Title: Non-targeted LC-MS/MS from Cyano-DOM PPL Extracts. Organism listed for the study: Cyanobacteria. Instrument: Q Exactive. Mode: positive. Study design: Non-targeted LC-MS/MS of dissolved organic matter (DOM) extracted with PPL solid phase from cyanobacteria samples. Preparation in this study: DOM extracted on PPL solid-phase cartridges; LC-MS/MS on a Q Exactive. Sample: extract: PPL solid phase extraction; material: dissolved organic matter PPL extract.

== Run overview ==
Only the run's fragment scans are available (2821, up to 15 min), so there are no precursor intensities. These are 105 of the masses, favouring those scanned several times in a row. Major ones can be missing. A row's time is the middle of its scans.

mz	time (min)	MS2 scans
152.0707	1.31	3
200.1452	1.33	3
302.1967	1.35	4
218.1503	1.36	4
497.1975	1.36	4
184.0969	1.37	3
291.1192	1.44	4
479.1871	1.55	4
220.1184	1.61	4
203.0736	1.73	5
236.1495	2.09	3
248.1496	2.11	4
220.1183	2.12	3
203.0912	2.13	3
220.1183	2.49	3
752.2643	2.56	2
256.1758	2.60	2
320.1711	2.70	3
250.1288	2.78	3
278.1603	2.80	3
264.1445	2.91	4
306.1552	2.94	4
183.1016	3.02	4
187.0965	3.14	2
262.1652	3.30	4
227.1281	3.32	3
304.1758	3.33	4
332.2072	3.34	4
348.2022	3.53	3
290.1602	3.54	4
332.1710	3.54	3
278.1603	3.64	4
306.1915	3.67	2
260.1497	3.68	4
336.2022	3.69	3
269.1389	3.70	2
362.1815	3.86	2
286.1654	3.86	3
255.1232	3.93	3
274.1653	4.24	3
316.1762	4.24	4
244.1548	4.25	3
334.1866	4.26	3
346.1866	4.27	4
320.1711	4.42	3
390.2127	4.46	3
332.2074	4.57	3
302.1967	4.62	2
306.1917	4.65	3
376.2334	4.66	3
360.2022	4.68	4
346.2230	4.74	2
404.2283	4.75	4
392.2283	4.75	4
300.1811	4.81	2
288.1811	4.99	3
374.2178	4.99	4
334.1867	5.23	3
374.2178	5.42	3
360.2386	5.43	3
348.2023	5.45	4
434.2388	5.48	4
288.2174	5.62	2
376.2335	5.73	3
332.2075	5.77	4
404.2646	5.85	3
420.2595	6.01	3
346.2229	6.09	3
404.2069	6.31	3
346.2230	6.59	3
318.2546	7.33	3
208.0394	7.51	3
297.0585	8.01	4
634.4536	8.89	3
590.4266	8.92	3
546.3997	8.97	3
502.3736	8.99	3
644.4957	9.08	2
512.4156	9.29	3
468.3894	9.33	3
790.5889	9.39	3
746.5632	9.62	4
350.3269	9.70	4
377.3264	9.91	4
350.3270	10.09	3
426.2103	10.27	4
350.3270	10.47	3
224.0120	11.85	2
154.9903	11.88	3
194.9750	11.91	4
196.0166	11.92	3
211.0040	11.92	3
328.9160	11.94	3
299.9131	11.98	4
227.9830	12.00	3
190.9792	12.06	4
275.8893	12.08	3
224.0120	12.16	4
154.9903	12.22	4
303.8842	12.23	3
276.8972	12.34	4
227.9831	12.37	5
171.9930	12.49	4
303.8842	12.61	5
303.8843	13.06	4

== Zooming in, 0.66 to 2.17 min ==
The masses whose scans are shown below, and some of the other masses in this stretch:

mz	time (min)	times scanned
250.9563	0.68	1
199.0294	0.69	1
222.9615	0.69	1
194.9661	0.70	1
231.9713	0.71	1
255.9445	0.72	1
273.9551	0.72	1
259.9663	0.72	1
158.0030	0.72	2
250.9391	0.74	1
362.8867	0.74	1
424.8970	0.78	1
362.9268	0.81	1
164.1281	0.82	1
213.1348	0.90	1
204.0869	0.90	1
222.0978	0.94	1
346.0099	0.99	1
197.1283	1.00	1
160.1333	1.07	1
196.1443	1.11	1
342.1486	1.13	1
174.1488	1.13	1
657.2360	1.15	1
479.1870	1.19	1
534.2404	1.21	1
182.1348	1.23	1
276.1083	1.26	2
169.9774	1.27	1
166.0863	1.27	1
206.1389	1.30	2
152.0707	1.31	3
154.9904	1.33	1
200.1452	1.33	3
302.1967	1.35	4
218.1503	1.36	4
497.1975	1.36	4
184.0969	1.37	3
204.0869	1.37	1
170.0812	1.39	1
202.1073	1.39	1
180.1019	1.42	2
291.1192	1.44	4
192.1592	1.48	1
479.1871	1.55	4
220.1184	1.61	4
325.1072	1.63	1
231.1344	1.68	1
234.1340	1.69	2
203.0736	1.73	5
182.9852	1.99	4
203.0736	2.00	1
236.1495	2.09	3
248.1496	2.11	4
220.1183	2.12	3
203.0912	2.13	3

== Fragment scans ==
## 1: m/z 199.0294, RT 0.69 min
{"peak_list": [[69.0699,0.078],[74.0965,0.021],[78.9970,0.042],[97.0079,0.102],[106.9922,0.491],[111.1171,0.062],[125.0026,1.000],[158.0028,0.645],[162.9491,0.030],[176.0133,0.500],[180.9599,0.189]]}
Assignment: No confident formula. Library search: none.

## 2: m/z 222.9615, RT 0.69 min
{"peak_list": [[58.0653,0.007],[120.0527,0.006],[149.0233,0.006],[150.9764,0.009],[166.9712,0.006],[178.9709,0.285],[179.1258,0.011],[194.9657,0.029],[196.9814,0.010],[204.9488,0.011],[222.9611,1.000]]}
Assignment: Reads as inorganic or metal-containing ion. (p = 0.80)

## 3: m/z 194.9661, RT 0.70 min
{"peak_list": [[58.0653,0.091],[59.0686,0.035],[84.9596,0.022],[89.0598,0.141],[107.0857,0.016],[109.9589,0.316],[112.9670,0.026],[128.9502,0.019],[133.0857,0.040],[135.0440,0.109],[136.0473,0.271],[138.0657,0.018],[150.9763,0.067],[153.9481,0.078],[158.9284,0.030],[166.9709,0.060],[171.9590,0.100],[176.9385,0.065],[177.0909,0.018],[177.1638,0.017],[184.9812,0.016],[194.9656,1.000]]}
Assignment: Precursor loses CO to 166.9709, CO2 to 150.9763. No confident formula. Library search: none.

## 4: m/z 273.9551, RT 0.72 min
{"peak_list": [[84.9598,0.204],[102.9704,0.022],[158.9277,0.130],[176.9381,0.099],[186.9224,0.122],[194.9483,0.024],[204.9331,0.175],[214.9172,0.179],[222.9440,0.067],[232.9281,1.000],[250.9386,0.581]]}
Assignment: Reads as inorganic or metal-containing ion. (p = 0.80)

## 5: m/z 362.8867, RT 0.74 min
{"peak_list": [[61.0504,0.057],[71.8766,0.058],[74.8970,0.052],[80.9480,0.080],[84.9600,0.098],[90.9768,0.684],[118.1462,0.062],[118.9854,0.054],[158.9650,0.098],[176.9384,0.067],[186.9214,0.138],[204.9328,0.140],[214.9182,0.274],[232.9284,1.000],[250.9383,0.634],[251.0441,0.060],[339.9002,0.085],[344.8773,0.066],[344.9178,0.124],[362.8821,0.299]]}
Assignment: Reads as inorganic or metal-containing ion. (p = 0.80)

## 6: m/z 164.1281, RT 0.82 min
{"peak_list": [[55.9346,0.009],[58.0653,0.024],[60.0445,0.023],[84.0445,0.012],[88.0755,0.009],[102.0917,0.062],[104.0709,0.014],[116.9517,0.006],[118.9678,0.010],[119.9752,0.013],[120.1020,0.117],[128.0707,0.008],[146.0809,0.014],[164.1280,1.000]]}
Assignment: Likely tris(2-hydroxyethyl)-methylazanium, C[N+](CCO)(CCO)CCO (C7H18NO3, [M]+). (p = 0.72).
Structure candidates for C7H18NO3 [M]+, most likely first: 72% tris(2-hydroxyethyl)-methylazanium, C[N+](CCO)(CCO)CCO; 28% something else
Annotated peaks: m/z 58.0653 C3H8N+; m/z 60.0445 C2H6NO+; m/z 84.0445 C4H6NO+; m/z 88.0755 C4H10NO+ (loss of C3H8O2); m/z 102.0917 C5H12NO+ (loss of C2H6O2); m/z 104.0709 C4H10NO2+ (loss of C3H8O); m/z 120.1020 C5H14NO2+ (loss of C2H4O); m/z 164.1280 C7H18NO3+ (precursor)

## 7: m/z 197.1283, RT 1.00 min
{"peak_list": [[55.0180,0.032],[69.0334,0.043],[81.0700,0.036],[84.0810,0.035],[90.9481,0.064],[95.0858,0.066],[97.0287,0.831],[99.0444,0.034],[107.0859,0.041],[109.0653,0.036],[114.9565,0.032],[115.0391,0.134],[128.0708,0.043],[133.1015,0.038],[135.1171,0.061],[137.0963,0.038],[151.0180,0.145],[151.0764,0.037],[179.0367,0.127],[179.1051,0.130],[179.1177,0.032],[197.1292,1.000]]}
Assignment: Best ion formula, uncertain: C10H17N2O2+. This spectrum alone may not be enough to confirm it. (p = 0.58).
Annotated peaks: m/z 69.0334 C4H5O+; m/z 81.0700 C6H9+; m/z 84.0810 C5H10N+; m/z 95.0858 C7H11+; m/z 97.0287 C5H5O2+; m/z 99.0444 C5H7O2+ (loss of C5H10N2); m/z 107.0859 C8H11+ (loss of C2H6N2O2); m/z 109.0653 C7H9O+ (loss of C3H8N2O); m/z 128.0708 C6H10NO2+ (loss of C4H7N); m/z 137.0963 C9H13O+ (loss of CH4N2O); m/z 197.1292 C10H17N2O2+ (precursor)

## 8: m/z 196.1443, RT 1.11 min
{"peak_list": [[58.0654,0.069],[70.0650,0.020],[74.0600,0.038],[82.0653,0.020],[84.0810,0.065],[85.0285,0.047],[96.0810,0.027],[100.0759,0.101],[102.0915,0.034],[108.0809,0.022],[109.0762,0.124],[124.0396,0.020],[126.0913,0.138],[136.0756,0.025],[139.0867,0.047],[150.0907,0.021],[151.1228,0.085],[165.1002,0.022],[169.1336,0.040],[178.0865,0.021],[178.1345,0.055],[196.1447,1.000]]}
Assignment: Precursor loses H2O to 178.1345, HCN to 169.1336, CH3NO to 151.1228. Ranked ion formulas (unconfirmed): C10H18N3O+ 0.90. The first would be C10H17N3O as [M+H]+. Under C10H18N3O+: assigned product ions: 178.1345 C10H16N3+, 169.1336 C9H17N2O+, 151.1228 C9H15N2+, 150.0907 C9H12NO+, 139.0867 C7H11N2O+, 136.0756 C8H10NO+, 126.0913 C7H12NO+, 109.0762 C6H9N2+, 108.0809 C7H10N+, 102.0915 C5H12NO+, 100.0759 C5H10NO+, 96.0810 C6H10N+, 84.0810 C5H10N+, 82.0653 C5H8N+, 74.0600 C3H8NO+, 70.0650 C4H8N+, 58.0654 C3H8N+. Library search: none.

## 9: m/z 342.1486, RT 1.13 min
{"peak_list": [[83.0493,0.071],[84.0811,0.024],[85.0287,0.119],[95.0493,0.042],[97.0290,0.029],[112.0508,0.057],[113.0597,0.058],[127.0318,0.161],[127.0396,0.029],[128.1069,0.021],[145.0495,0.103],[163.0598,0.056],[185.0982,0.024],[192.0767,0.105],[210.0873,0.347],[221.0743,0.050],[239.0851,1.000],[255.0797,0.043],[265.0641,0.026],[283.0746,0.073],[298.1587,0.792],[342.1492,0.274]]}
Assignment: Best ion formula, uncertain: C15H24N3O4S+. (p = 0.81).
Annotated peaks: m/z 83.0493 C5H7O+; m/z 85.0287 C4H5O2+; m/z 95.0493 C6H7O+; m/z 112.0508 C4H6N3O+; m/z 113.0597 C6H9O2+; m/z 127.0318 C5H7N2S+; m/z 145.0495 C6H9O4+; m/z 192.0767 C9H10N3O2+; m/z 210.0873 C9H12N3O3+; m/z 221.0743 C11H13N2OS+; m/z 239.0851 C11H15N2O2S+; m/z 255.0797 C11H15N2O3S+ (loss of C4H9NO); m/z 283.0746 C12H15N2O4S+ (loss of C3H9N); m/z 298.1587 C14H24N3O2S+ (loss of CO2); m/z 342.1492 C15H24N3O4S+ (precursor)

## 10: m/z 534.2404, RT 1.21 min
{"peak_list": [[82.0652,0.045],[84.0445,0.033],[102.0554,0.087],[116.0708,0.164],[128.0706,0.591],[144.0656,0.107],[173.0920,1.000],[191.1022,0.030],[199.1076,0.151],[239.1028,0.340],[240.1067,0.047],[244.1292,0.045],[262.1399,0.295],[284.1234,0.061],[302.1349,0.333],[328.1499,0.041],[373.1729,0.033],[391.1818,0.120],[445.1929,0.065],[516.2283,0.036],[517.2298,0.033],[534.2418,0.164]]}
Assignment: By mass alone: 173.0920 C7H13N2O3+, 144.0656 C6H10NO3+, 128.0706 C6H10NO2+, 116.0708 C5H10NO2+, 102.0554 C4H8NO2+. No confident formula. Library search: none.

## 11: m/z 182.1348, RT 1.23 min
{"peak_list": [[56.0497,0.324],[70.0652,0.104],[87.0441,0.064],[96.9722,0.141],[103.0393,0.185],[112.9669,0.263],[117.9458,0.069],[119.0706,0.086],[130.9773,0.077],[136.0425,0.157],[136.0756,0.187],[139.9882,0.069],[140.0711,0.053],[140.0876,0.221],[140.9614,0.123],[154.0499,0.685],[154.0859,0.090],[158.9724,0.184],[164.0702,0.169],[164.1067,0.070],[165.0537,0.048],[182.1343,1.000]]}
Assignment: Precursor loses C3H6 to 140.0876. No confident formula. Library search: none.

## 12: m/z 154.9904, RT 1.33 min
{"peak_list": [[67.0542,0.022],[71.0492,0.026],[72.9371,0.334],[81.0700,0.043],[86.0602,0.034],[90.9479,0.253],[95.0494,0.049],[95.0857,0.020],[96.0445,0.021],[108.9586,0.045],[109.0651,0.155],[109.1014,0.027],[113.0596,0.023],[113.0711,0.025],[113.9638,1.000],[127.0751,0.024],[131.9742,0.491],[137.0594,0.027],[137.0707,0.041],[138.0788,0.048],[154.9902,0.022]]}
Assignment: Reads as inorganic or metal-containing ion. (p = 0.80)

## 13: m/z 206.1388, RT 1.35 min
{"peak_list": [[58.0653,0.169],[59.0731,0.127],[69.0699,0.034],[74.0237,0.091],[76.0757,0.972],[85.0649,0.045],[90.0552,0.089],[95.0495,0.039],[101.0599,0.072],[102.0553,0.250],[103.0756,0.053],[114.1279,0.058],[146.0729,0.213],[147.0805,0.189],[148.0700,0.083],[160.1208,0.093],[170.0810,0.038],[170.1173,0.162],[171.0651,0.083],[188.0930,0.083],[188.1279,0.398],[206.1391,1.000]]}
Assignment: [M+H]+ of C9H19NO4. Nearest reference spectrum Dexpanthenol, CC(C)(CO)C(O)C(=O)NCCCO; the fit is partial, so an isomer is as likely.
Annotated peaks: m/z 58.0653 C3H8N+; m/z 69.0699 C5H9+; m/z 74.0237 C2H4NO2+; m/z 76.0757 C3H10NO+; m/z 85.0649 C5H9O+; m/z 95.0495 C6H7O+; m/z 102.0553 C4H8NO2+; m/z 103.0756 C5H11O2+; m/z 170.1173 C9H16NO2+ (loss of 2 H2O); m/z 188.1279 C9H18NO3+ (loss of H2O); m/z 206.1391 C9H20NO4+ (precursor)

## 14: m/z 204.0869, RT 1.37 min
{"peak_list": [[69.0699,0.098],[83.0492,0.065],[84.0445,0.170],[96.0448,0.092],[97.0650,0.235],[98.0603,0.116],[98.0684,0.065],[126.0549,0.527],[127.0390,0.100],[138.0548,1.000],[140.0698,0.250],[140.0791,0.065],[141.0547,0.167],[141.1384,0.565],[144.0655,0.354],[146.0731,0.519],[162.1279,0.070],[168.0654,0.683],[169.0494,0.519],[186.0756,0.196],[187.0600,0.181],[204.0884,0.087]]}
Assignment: Ion formula C8H14NO5+; adduct and structure open. (p = 1.00).
Annotated peaks: m/z 69.0699 C5H9+; m/z 83.0492 C5H7O+; m/z 84.0445 C4H6NO+; m/z 96.0448 C5H6NO+; m/z 97.0650 C6H9O+; m/z 98.0603 C5H8NO+; m/z 126.0549 C6H8NO2+ (loss of C2H6O3); m/z 127.0390 C6H7O3+ (loss of C2H7NO2); m/z 138.0548 C7H8NO2+; m/z 140.0698 C7H10NO2+ (loss of CH2O2 + H2O); m/z 141.0547 C7H9O3+ (loss of CH5NO2); m/z 144.0655 C6H10NO3+ (loss of C2H4O2); m/z 168.0654 C8H10NO3+ (loss of 2 H2O); m/z 169.0494 C8H9O4+ (loss of H2O + NH3); m/z 186.0756 C8H12NO4+ (loss of H2O); m/z 187.0600 C8H11O5+ (loss of NH3); m/z 204.0884 C8H14NO5+ (precursor)

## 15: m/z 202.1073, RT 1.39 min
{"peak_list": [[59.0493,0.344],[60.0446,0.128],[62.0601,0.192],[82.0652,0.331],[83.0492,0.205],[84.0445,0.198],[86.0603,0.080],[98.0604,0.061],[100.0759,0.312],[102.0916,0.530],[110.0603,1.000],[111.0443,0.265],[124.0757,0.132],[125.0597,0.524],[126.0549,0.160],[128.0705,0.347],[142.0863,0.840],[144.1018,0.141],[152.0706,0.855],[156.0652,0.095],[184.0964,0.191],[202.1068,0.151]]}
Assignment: Ion formula C9H16NO4+; adduct and structure open. (p = 0.93).
Annotated peaks: m/z 59.0493 C3H7O+; m/z 60.0446 C2H6NO+; m/z 62.0601 C2H8NO+; m/z 82.0652 C5H8N+; m/z 83.0492 C5H7O+; m/z 84.0445 C4H6NO+; m/z 86.0603 C4H8NO+; m/z 98.0604 C5H8NO+; m/z 100.0759 C5H10NO+; m/z 102.0916 C5H12NO+; m/z 110.0603 C6H8NO+ (loss of C3H8O3); m/z 111.0443 C6H7O2+ (loss of C3H9NO2); m/z 124.0757 C7H10NO+ (loss of C2H6O3); m/z 125.0597 C7H9O2+ (loss of C2H7NO2); m/z 126.0549 C6H8NO2+ (loss of C3H8O2); m/z 128.0705 C6H10NO2+ (loss of C3H6O2); m/z 142.0863 C7H12NO2+ (loss of C2H4O2); m/z 144.1018 C7H14NO2+ (loss of C2H2O2); m/z 152.0706 C8H10NO2+; m/z 156.0652 C7H10NO3+ (loss of C2H6O); m/z 184.0964 C9H14NO3+ (loss of H2O); m/z 202.1068 C9H16NO4+ (precursor)

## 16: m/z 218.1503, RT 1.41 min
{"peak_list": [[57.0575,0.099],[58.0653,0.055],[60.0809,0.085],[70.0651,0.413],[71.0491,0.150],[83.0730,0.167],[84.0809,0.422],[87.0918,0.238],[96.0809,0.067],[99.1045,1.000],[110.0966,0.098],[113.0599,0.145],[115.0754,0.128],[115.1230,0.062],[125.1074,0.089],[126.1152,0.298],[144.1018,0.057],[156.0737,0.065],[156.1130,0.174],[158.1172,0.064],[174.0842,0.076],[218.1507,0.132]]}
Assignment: Best ion formula, uncertain: C9H20N3O3+. (p = 0.55).
Annotated peaks: m/z 58.0653 C3H8N+; m/z 60.0809 C3H10N+; m/z 70.0651 C4H8N+; m/z 71.0491 C4H7O+; m/z 84.0809 C5H10N+; m/z 87.0918 C4H11N2+; m/z 96.0809 C6H10N+; m/z 110.0966 C7H12N+; m/z 113.0599 C6H9O2+; m/z 115.0754 C6H11O2+; m/z 115.1230 C6H15N2+; m/z 125.1074 C7H13N2+ (loss of C2H7NO3); m/z 144.1018 C7H14NO2+ (loss of C2H6N2O); m/z 156.1130 C7H14N3O+ (loss of C2H6O2); m/z 158.1172 C8H16NO2+ (loss of CH4N2O); m/z 218.1507 C9H20N3O3+ (precursor)

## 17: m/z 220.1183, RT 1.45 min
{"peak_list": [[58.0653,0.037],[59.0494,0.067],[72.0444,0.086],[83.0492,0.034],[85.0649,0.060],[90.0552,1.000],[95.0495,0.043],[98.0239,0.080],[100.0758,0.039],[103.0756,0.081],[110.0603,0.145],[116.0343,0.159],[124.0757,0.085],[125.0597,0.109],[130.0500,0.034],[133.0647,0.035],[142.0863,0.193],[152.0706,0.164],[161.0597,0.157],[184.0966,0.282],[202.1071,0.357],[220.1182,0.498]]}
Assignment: Level 3: C9H17NO5 | [M+H]+ | pantothenic acid or isomer | CC(C)(CO)C(O)C(=O)NCCC(=O)O.
Annotated peaks: m/z 59.0494 C3H7O+; m/z 72.0444 C3H6NO+; m/z 85.0649 C5H9O+; m/z 90.0552 C3H8NO2+; m/z 95.0495 C6H7O+; m/z 98.0239 C4H4NO2+; m/z 103.0756 C5H11O2+; m/z 116.0343 C4H6NO3+; m/z 124.0757 C7H10NO+; m/z 142.0863 C7H12NO2+ (loss of C2H6O3); m/z 184.0966 C9H14NO3+ (loss of 2 H2O); m/z 202.1071 C9H16NO4+ (loss of H2O); m/z 220.1182 C9H18NO5+ (precursor)

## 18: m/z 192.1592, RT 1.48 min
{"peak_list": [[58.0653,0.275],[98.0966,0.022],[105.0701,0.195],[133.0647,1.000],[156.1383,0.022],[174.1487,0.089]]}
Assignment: Ion formula C9H22NO3+; adduct and structure open.

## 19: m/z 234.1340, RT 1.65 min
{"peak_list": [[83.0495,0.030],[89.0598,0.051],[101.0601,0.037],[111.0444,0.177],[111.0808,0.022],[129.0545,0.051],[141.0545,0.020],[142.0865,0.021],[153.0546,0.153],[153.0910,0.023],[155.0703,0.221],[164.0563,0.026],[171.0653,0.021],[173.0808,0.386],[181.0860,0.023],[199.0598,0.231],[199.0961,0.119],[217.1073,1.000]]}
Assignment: Ion formula C10H20NO5+; adduct and structure open. (p = 1.00).
Annotated peaks: m/z 89.0598 C4H9O2+; m/z 111.0444 C6H7O2+; m/z 129.0545 C6H9O3+; m/z 153.0546 C8H9O3+; m/z 155.0703 C8H11O3+; m/z 173.0808 C8H13O4+ (loss of C2H7NO); m/z 199.0961 C10H15O4+ (loss of H2O + NH3); m/z 217.1073 C10H17O5+ (loss of NH3)

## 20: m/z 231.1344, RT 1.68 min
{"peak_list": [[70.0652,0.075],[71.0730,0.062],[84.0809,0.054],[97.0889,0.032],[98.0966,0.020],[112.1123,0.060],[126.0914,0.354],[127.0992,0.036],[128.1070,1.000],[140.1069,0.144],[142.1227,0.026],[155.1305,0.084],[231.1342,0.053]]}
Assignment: C10H19N2O4+; most likely C10H18N2O4 as [M+H]+. No structure assigned. (p = 0.80).
Annotated peaks: m/z 70.0652 C4H8N+; m/z 84.0809 C5H10N+; m/z 112.1123 C7H14N+; m/z 126.0914 C7H12NO+; m/z 128.1070 C7H14NO+; m/z 140.1069 C8H14NO+ (loss of C2H5NO3); m/z 231.1342 C10H19N2O4+ (precursor)

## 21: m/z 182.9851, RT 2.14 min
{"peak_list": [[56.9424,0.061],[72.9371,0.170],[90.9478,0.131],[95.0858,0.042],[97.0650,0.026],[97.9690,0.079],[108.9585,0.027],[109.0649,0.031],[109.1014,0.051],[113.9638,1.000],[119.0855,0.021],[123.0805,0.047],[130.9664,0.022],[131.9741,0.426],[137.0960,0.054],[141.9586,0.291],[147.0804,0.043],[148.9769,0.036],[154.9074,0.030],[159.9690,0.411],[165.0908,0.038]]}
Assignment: Reads as inorganic or metal-containing ion. (p = 0.80)

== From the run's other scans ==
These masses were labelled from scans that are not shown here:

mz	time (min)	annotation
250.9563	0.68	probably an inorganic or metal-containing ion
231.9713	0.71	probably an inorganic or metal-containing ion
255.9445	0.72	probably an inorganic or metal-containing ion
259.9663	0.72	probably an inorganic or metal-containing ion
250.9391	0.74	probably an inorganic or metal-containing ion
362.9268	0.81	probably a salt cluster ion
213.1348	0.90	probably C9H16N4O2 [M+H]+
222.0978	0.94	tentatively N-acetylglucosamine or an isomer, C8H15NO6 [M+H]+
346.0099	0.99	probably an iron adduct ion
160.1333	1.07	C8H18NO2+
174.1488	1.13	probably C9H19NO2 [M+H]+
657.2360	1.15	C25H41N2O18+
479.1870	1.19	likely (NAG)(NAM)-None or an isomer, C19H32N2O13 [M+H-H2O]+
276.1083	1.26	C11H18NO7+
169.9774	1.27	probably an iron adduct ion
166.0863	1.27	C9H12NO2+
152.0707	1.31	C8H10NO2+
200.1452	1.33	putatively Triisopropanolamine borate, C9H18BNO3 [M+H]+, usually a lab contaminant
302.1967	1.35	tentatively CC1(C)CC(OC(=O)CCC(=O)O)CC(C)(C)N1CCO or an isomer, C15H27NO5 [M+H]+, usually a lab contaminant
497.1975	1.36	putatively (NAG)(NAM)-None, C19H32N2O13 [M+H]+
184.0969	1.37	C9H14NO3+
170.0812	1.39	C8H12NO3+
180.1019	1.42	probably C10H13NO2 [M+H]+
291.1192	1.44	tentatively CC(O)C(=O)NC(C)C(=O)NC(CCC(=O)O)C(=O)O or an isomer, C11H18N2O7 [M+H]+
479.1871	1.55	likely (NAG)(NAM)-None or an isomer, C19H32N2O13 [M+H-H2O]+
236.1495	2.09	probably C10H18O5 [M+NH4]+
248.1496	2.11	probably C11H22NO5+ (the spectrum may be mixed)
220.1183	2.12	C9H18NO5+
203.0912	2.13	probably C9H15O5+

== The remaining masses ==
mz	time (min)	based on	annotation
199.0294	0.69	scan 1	unknown
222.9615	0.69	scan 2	probably an inorganic or metal-containing ion
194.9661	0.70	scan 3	unknown
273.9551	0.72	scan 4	probably an inorganic or metal-containing ion
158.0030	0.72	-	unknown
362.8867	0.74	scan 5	probably an inorganic or metal-containing ion
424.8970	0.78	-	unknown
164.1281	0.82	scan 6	likely tris(2-hydroxyethyl)-methylazanium, C7H18NO3 [M]+, usually a lab contaminant
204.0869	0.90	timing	probably [M+H-H2O]+ of the molecule that gives 222.0978 (tentatively N-acetylglucosamine or an isomer)
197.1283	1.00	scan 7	tentatively C10H17N2O2+
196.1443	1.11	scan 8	unknown
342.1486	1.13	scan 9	tentatively C15H24N3O4S+
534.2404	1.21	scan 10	unknown
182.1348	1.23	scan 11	unknown
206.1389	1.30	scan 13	tentatively Dexpanthenol or an isomer, C9H19NO4 [M+H]+
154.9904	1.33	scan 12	probably an inorganic or metal-containing ion
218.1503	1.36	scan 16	tentatively C9H20N3O3+
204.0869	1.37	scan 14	C8H14NO5+
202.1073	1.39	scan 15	C9H16NO4+
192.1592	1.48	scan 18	probably C9H22NO3+
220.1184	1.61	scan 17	tentatively pantothenic acid or an isomer, C9H17NO5 [M+H]+
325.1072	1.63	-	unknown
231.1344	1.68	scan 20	probably C10H18N2O4 [M+H]+
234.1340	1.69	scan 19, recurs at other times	C10H20NO5+ (perhaps background, or a peak's tail)
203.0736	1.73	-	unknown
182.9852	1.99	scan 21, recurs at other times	probably an inorganic or metal-containing ion (perhaps background, or a peak's tail)
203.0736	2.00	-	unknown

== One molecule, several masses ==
- At 0.94 min, 2 masses probably come from one molecule, tentatively N-acetylglucosamine or an isomer (C8H15NO6): 222.0978 [M+H]+ and 204.0869 [M+H-H2O]+.